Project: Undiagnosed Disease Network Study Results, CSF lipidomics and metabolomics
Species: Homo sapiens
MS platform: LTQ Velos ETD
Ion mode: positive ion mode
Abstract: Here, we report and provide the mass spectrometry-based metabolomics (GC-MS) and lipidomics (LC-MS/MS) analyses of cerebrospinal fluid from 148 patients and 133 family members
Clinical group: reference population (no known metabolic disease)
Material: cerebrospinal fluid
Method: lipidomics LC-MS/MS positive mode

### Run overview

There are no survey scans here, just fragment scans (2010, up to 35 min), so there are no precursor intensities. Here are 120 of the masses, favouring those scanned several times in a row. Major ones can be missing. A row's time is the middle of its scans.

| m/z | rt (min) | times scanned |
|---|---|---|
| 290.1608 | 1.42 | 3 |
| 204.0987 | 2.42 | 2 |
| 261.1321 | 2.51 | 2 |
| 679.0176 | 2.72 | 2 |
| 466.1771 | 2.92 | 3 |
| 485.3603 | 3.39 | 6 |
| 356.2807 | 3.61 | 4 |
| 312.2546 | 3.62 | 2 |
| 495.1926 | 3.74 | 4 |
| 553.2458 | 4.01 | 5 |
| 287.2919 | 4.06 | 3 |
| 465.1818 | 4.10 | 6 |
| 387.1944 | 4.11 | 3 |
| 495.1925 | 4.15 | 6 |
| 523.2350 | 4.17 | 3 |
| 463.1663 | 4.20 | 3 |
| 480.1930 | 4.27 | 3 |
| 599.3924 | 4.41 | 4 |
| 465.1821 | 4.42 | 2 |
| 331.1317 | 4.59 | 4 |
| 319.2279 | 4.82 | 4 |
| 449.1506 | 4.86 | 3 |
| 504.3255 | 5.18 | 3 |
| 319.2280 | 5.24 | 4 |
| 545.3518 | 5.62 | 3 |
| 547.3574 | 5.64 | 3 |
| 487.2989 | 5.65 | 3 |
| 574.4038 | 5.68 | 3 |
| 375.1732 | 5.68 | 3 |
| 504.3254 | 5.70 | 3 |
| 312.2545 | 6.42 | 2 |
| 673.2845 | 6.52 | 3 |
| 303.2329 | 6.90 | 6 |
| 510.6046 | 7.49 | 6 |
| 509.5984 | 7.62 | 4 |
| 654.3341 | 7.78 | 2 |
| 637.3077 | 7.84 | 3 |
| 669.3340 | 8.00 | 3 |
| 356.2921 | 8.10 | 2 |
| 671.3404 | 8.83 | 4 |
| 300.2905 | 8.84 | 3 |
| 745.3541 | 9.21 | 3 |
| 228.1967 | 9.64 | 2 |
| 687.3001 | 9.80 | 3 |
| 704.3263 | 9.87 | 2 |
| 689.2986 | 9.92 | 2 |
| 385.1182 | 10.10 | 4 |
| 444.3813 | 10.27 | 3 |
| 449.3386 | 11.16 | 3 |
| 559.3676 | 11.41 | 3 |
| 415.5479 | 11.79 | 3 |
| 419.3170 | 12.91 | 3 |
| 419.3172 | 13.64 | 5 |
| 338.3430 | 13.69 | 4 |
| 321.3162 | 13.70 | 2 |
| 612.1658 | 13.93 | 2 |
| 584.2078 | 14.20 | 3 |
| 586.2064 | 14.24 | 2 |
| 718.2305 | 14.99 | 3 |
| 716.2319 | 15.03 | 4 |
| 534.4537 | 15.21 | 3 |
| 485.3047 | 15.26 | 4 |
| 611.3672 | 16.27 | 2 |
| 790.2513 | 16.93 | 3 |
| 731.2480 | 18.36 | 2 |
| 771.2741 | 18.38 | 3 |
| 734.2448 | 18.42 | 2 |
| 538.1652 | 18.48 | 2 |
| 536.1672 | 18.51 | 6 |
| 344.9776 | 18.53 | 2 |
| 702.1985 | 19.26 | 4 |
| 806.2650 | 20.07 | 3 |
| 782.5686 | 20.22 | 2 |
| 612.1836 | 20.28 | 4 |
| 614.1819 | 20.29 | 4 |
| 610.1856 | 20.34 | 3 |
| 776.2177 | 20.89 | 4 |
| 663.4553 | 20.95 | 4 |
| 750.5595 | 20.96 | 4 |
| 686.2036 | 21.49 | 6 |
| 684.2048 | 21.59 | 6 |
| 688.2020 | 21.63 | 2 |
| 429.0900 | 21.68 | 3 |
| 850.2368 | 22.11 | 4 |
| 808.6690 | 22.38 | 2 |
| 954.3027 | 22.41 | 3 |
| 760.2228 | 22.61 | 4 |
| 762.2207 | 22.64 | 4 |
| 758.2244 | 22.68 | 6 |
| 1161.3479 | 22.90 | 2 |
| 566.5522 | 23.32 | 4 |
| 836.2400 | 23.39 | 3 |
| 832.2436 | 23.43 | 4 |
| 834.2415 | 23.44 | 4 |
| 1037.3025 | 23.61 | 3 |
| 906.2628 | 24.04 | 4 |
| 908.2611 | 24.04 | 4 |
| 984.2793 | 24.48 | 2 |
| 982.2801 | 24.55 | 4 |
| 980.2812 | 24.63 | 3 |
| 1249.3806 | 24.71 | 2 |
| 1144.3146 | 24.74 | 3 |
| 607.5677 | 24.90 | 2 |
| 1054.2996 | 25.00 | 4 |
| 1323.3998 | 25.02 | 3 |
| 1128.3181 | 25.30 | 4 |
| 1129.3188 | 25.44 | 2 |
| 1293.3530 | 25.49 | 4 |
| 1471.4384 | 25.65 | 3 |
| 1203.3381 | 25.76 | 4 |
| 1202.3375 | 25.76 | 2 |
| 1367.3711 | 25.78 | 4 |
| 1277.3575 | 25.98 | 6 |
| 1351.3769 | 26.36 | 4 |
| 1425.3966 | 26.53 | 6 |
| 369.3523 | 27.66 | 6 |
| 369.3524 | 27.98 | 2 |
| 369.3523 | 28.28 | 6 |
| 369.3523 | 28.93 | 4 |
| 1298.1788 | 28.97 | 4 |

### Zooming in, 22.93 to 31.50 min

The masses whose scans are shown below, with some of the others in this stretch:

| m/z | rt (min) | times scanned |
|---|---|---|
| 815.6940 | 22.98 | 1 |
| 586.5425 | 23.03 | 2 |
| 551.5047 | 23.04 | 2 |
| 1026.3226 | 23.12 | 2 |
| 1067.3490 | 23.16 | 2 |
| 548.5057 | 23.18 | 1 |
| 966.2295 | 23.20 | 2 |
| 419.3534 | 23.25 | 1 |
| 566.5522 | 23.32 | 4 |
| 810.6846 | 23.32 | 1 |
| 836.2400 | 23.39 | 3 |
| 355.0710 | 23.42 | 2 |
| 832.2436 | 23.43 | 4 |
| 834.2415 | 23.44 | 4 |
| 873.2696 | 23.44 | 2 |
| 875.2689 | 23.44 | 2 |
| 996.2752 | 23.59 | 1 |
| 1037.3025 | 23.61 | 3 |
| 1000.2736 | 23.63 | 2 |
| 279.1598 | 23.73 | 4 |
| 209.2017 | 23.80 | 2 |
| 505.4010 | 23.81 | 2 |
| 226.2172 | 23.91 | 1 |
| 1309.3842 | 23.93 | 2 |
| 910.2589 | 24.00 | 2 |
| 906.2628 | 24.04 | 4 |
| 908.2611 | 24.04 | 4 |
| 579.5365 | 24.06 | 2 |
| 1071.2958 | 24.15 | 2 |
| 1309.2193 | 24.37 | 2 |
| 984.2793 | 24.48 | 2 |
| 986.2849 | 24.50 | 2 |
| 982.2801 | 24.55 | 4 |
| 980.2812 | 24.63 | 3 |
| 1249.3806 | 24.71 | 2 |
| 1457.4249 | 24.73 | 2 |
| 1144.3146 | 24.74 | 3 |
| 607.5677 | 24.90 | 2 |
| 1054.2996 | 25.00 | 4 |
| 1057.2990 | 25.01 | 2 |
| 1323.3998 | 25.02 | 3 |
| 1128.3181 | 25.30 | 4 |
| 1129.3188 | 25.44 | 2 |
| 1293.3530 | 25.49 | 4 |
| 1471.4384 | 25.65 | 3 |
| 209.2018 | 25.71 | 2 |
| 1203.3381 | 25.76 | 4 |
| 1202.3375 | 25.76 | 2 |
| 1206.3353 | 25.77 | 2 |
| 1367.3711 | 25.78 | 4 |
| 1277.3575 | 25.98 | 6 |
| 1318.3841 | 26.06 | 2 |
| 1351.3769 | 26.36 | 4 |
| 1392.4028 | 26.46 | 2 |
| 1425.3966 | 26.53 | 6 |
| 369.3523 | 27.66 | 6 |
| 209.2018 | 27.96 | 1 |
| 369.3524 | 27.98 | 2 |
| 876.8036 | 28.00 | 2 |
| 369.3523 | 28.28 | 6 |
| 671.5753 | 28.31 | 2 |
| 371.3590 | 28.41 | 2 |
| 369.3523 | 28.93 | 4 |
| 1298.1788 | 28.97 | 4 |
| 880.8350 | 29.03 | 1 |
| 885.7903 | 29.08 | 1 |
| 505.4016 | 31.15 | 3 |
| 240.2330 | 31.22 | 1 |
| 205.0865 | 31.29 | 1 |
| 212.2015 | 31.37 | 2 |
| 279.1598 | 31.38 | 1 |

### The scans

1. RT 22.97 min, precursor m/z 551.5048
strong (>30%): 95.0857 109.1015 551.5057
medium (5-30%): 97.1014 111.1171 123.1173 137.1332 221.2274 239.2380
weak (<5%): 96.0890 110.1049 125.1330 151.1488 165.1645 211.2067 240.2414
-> Composition C35H67O4+; not identified further. Estimated probability 1.00.
Peak formulas, by exact mass: 551.5057 precursor | 239.2380 C16H31O+ | 221.2274 C16H29+ | 211.2067 C14H27O+ | 165.1645 C12H21+ | 151.1488 C11H19+ | 137.1332 C10H17+ | 125.1330 C9H17+ | 123.1173 C9H15+ | 111.1171 C8H15+ | 109.1015 C8H13+ | 97.1014 C7H13+ | 95.0857 C7H11+

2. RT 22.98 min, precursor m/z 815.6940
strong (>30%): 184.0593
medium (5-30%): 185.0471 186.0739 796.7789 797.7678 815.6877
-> Best ion formula, uncertain: C47H94N2O6P+. What was isolated is the M+2 isotope of that ion.

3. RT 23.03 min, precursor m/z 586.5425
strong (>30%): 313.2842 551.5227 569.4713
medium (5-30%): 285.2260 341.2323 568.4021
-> Best ion formula, uncertain: C35H72NO5+. Much of the strong signal is not assigned to this ion.

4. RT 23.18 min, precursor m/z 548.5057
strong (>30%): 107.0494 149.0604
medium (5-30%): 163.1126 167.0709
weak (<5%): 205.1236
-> [M+NH4]+ of C35H62O3; probably Irganox 1076, CCCCCCCCCCCCCCCCCCOC(=O)CCc1cc(C(C)(C)C)c(O)c(C(C)(C)C)c1 or a near isomer. Estimated probability 0.81.
Peak formulas, by exact mass: 167.0709 C9H11O3+ | 163.1126 C11H15O+ | 149.0604 C9H9O2+ | 107.0494 C7H7O+

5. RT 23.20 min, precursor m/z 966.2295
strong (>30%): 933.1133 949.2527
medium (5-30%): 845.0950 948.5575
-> Reads as siloxane background ion. This scan alone may not settle the call. Estimated probability 0.93.

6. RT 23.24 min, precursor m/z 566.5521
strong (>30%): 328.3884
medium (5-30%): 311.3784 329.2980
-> Best ion formula, uncertain: C36H72NO3+.

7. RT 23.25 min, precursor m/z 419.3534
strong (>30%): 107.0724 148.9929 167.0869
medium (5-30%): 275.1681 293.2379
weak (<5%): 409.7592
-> Best ion formula, uncertain: C27H47O3+. This scan alone may not settle the call. Much of the strong signal is not assigned to this ion.

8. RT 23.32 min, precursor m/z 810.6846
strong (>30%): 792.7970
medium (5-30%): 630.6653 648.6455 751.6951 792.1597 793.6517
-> Best ion formula, uncertain: C48H92NO8+. This scan alone may not settle the call. Much of the strong signal is not assigned to this ion.

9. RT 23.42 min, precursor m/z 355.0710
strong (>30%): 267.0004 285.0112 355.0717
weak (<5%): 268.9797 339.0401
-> Reads as siloxane background ion. Estimated probability 0.95.

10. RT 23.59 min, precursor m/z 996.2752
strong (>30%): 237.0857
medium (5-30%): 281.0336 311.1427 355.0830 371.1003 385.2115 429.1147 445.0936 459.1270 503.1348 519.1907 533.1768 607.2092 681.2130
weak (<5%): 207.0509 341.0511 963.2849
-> Reads as siloxane background ion. This scan alone may not settle the call. Estimated probability 0.93.

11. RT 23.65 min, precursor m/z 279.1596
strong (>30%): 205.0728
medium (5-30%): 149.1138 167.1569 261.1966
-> Composition C16H23O4+; not identified further. This scan alone may not settle the call. Much of the strong signal is not assigned to this ion.

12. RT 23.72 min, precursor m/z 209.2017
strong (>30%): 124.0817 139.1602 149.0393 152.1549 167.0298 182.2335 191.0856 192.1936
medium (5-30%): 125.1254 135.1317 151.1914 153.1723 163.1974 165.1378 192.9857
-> Composition C13H25N2+; not identified further. This scan alone may not settle the call.

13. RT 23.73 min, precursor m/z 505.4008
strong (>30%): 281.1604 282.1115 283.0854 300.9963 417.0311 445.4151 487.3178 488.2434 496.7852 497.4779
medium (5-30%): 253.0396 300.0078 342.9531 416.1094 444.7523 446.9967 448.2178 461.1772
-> Best ion formula, uncertain: C30H53N2O4+. This scan alone may not settle the call.

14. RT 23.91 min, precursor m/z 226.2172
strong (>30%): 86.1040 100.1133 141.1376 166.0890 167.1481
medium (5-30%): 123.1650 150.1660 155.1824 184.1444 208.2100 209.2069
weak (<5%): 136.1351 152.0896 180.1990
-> Composition C14H28NO+; not identified further. This scan alone may not settle the call.

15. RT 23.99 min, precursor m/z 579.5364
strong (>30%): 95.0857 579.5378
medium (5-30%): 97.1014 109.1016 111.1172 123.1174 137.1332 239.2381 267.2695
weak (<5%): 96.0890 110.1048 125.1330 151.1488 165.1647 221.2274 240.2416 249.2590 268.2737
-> Best ion formula, uncertain: C37H71O4+.
Peak formulas, by exact mass: 579.5378 precursor | 267.2695 C18H35O+ | 249.2590 C18H33+ | 239.2381 C16H31O+ | 221.2274 C16H29+ | 165.1647 C12H21+ | 151.1488 C11H19+ | 137.1332 C10H17+ | 125.1330 C9H17+ | 123.1174 C9H15+ | 111.1172 C8H15+ | 109.1016 C8H13+ | 97.1014 C7H13+ | 95.0857 C7H11+

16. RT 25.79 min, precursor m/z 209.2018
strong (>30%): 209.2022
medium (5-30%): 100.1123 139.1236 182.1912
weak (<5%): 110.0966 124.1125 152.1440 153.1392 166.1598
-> Likely formula C13H24N2 ([M+H]+, ion C13H25N2+). Estimated probability 0.82.
Peak formulas, by exact mass: 209.2022 precursor | 182.1912 C12H24N+ | 166.1598 C11H20N+ | 153.1392 C9H17N2+ | 152.1440 C10H18N+ | 139.1236 C8H15N2+ | 124.1125 C8H14N+ | 110.0966 C7H12N+ | 100.1123 C6H14N+

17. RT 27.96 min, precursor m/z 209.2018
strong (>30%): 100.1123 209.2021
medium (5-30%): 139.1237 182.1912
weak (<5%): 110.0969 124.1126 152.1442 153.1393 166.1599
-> Likely formula C13H24N2 ([M+H]+, ion C13H25N2+). Estimated probability 0.82.
Peak formulas, by exact mass: 209.2021 precursor | 182.1912 C12H24N+ | 166.1599 C11H20N+ | 153.1393 C9H17N2+ | 152.1442 C10H18N+ | 139.1237 C8H15N2+ | 124.1126 C8H14N+ | 110.0969 C7H12N+ | 100.1123 C6H14N+

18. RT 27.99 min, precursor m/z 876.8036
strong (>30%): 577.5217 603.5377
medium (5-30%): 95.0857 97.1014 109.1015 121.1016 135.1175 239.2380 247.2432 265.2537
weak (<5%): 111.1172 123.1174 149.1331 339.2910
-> [M+NH4]+ of TG 52:2, C55H102O6 (rule-based lipid annotation). Only the total of carbons and double bonds is known.
Peak formulas, by exact mass: 603.5377 C39H71O4+ | 577.5217 C37H69O4+ | 265.2537 C18H33O+ | 247.2432 C18H31+ | 239.2380 C16H31O+ | 149.1331 C11H17+ | 135.1175 C10H15+ | 123.1174 C9H15+ | 121.1016 C9H13+ | 109.1015 C8H13+ | 97.1014 C7H13+ | 95.0857 C7H11+

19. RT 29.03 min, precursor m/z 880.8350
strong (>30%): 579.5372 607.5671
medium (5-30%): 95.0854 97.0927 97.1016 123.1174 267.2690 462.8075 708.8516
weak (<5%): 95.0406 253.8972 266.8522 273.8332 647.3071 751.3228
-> Lipid: TG 52:0 (C55H106O6, [M+NH4]+). Sum composition; the individual chains are not resolved.
Peak formulas, by exact mass: 607.5671 C39H75O4+ | 579.5372 C37H71O4+ | 267.2690 C18H35O+ | 123.1174 C9H15+ | 97.1016 C7H13+ | 95.0854 C7H11+

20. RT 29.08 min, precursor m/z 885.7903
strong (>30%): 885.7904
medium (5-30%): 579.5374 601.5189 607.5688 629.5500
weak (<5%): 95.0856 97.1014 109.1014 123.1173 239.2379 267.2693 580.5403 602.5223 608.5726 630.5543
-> Elutes with scan 19, and the two masses fit one molecule, C55H106O6, as [M+NH4]+ there and [M+Na]+ here. So this ion is probably C55H106NaO6+.
Peak formulas, by exact mass: 885.7904 precursor | 629.5500 C39H74NaO4+ | 607.5688 C39H75O4+ | 601.5189 C37H70NaO4+ | 579.5374 C37H71O4+ | 267.2693 C18H35O+ | 239.2379 C16H31O+ | 109.1014 C8H13+ | 95.0856 C7H11+

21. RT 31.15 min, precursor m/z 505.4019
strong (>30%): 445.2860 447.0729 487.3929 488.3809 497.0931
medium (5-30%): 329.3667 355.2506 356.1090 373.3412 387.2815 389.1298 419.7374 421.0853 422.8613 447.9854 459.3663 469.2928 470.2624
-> Best ion formula, uncertain: C30H53N2O4+. This scan alone may not settle the call.

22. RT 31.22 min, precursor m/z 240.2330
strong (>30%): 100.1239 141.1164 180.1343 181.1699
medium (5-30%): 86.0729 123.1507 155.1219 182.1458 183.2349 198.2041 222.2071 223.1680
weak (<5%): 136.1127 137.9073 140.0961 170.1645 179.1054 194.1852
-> Best ion formula, uncertain: C15H30NO+. This scan alone may not settle the call.

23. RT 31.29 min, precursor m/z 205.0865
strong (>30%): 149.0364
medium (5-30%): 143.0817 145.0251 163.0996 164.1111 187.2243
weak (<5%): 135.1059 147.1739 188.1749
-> Best ion formula, uncertain: C12H13O3+. This scan alone may not settle the call. Much of the strong signal is not assigned to this ion.

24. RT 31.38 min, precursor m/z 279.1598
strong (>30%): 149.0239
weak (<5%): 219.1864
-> Likely formula C16H22O4 ([M+H]+, ion C16H23O4+). Estimated probability 0.83.
Peak formulas, by exact mass: 149.0239 C8H5O3+

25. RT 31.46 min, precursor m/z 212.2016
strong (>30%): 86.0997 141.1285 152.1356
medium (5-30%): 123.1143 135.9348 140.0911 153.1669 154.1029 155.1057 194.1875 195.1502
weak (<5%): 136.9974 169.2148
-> Best ion formula, uncertain: C13H26NO+.

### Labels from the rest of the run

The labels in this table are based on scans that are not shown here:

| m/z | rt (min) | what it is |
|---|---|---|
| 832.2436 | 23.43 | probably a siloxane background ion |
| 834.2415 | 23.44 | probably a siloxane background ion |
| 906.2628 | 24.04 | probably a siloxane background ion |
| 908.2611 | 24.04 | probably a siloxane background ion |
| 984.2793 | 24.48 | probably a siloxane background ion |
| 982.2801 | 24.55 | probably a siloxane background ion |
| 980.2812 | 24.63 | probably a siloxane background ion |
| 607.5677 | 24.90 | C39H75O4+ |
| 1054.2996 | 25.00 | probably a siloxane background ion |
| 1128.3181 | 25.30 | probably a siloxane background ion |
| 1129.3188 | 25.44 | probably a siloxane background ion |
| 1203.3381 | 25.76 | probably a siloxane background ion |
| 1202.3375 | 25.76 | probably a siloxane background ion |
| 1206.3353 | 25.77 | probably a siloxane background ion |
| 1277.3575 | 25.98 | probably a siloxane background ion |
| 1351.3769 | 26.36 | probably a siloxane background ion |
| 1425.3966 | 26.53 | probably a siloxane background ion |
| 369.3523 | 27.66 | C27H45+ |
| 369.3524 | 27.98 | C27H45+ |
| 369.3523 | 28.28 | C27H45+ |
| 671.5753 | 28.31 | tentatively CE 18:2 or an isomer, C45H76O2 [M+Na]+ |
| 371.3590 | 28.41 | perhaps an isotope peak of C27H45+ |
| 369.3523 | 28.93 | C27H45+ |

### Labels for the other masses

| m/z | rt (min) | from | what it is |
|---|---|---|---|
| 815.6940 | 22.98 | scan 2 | perhaps an isotope peak of C47H94N2O6P+ |
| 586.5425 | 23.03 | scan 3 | tentatively C35H72NO5+ (the spectrum may be mixed) |
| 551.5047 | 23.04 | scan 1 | C35H67O4+ |
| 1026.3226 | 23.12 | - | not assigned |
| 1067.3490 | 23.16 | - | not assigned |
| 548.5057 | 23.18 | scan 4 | likely Irganox 1076 or an isomer, C35H62O3 [M+NH4]+, usually a lab contaminant |
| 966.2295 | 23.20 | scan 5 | probably a siloxane background ion |
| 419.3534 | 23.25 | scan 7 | tentatively C27H47O3+ (the spectrum may be mixed) |
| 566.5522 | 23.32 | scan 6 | tentatively C36H72NO3+ |
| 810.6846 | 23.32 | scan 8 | tentatively C48H92NO8+ (the spectrum may be mixed) |
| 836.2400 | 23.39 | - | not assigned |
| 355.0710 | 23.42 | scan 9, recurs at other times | probably a siloxane background ion (perhaps background, or a peak's tail) |
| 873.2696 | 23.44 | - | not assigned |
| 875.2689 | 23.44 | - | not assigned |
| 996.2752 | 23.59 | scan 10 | probably a siloxane background ion |
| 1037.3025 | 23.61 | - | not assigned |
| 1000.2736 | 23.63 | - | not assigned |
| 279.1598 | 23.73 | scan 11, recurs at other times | probably C16H23O4+ (the spectrum may be mixed) (perhaps background, or a peak's tail) |
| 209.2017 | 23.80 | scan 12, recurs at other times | probably C13H25N2+ (perhaps background, or a peak's tail) |
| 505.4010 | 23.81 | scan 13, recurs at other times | tentatively C30H53N2O4+ (perhaps background, or a peak's tail) |
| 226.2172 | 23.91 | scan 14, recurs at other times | probably C14H28NO+ (perhaps background, or a peak's tail) |
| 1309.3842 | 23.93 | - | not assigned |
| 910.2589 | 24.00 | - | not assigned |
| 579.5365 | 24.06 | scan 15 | tentatively C37H71O4+ |
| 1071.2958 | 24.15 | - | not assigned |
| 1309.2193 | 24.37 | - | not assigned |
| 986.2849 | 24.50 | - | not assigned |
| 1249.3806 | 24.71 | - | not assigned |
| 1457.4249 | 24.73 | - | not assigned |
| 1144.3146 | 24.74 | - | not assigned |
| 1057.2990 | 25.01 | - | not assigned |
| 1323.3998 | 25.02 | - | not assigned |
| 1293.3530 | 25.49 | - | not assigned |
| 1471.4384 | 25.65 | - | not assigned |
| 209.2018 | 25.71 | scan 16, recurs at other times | probably C13H24N2 [M+H]+ (perhaps background, or a peak's tail) |
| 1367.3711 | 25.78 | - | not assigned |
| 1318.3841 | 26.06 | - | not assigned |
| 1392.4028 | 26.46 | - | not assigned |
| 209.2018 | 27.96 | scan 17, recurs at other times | probably C13H24N2 [M+H]+ (perhaps background, or a peak's tail) |
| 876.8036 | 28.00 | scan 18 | TG 52:2, C55H102O6 [M+NH4]+ |
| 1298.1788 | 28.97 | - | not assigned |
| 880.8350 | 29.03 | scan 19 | TG 52:0, C55H106O6 [M+NH4]+ |
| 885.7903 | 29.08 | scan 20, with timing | probably [M+Na]+ of the molecule that gives 880.8350 (TG 52:0) |
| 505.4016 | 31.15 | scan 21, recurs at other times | tentatively C30H53N2O4+ (perhaps background, or a peak's tail) |
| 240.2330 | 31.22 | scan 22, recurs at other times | tentatively C15H30NO+ (perhaps background, or a peak's tail) |
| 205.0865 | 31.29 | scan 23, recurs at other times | tentatively C12H13O3+ (the spectrum may be mixed) (perhaps background, or a peak's tail) |
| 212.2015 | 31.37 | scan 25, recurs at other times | tentatively C13H26NO+ (perhaps background, or a peak's tail) |
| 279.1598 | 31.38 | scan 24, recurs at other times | probably C16H22O4 [M+H]+ (perhaps background, or a peak's tail) |

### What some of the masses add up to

- At 29.03 min, 2 masses probably come from one molecule, TG 52:0 (C55H106O6): 880.8350 [M+NH4]+ and 885.7903 [M+Na]+.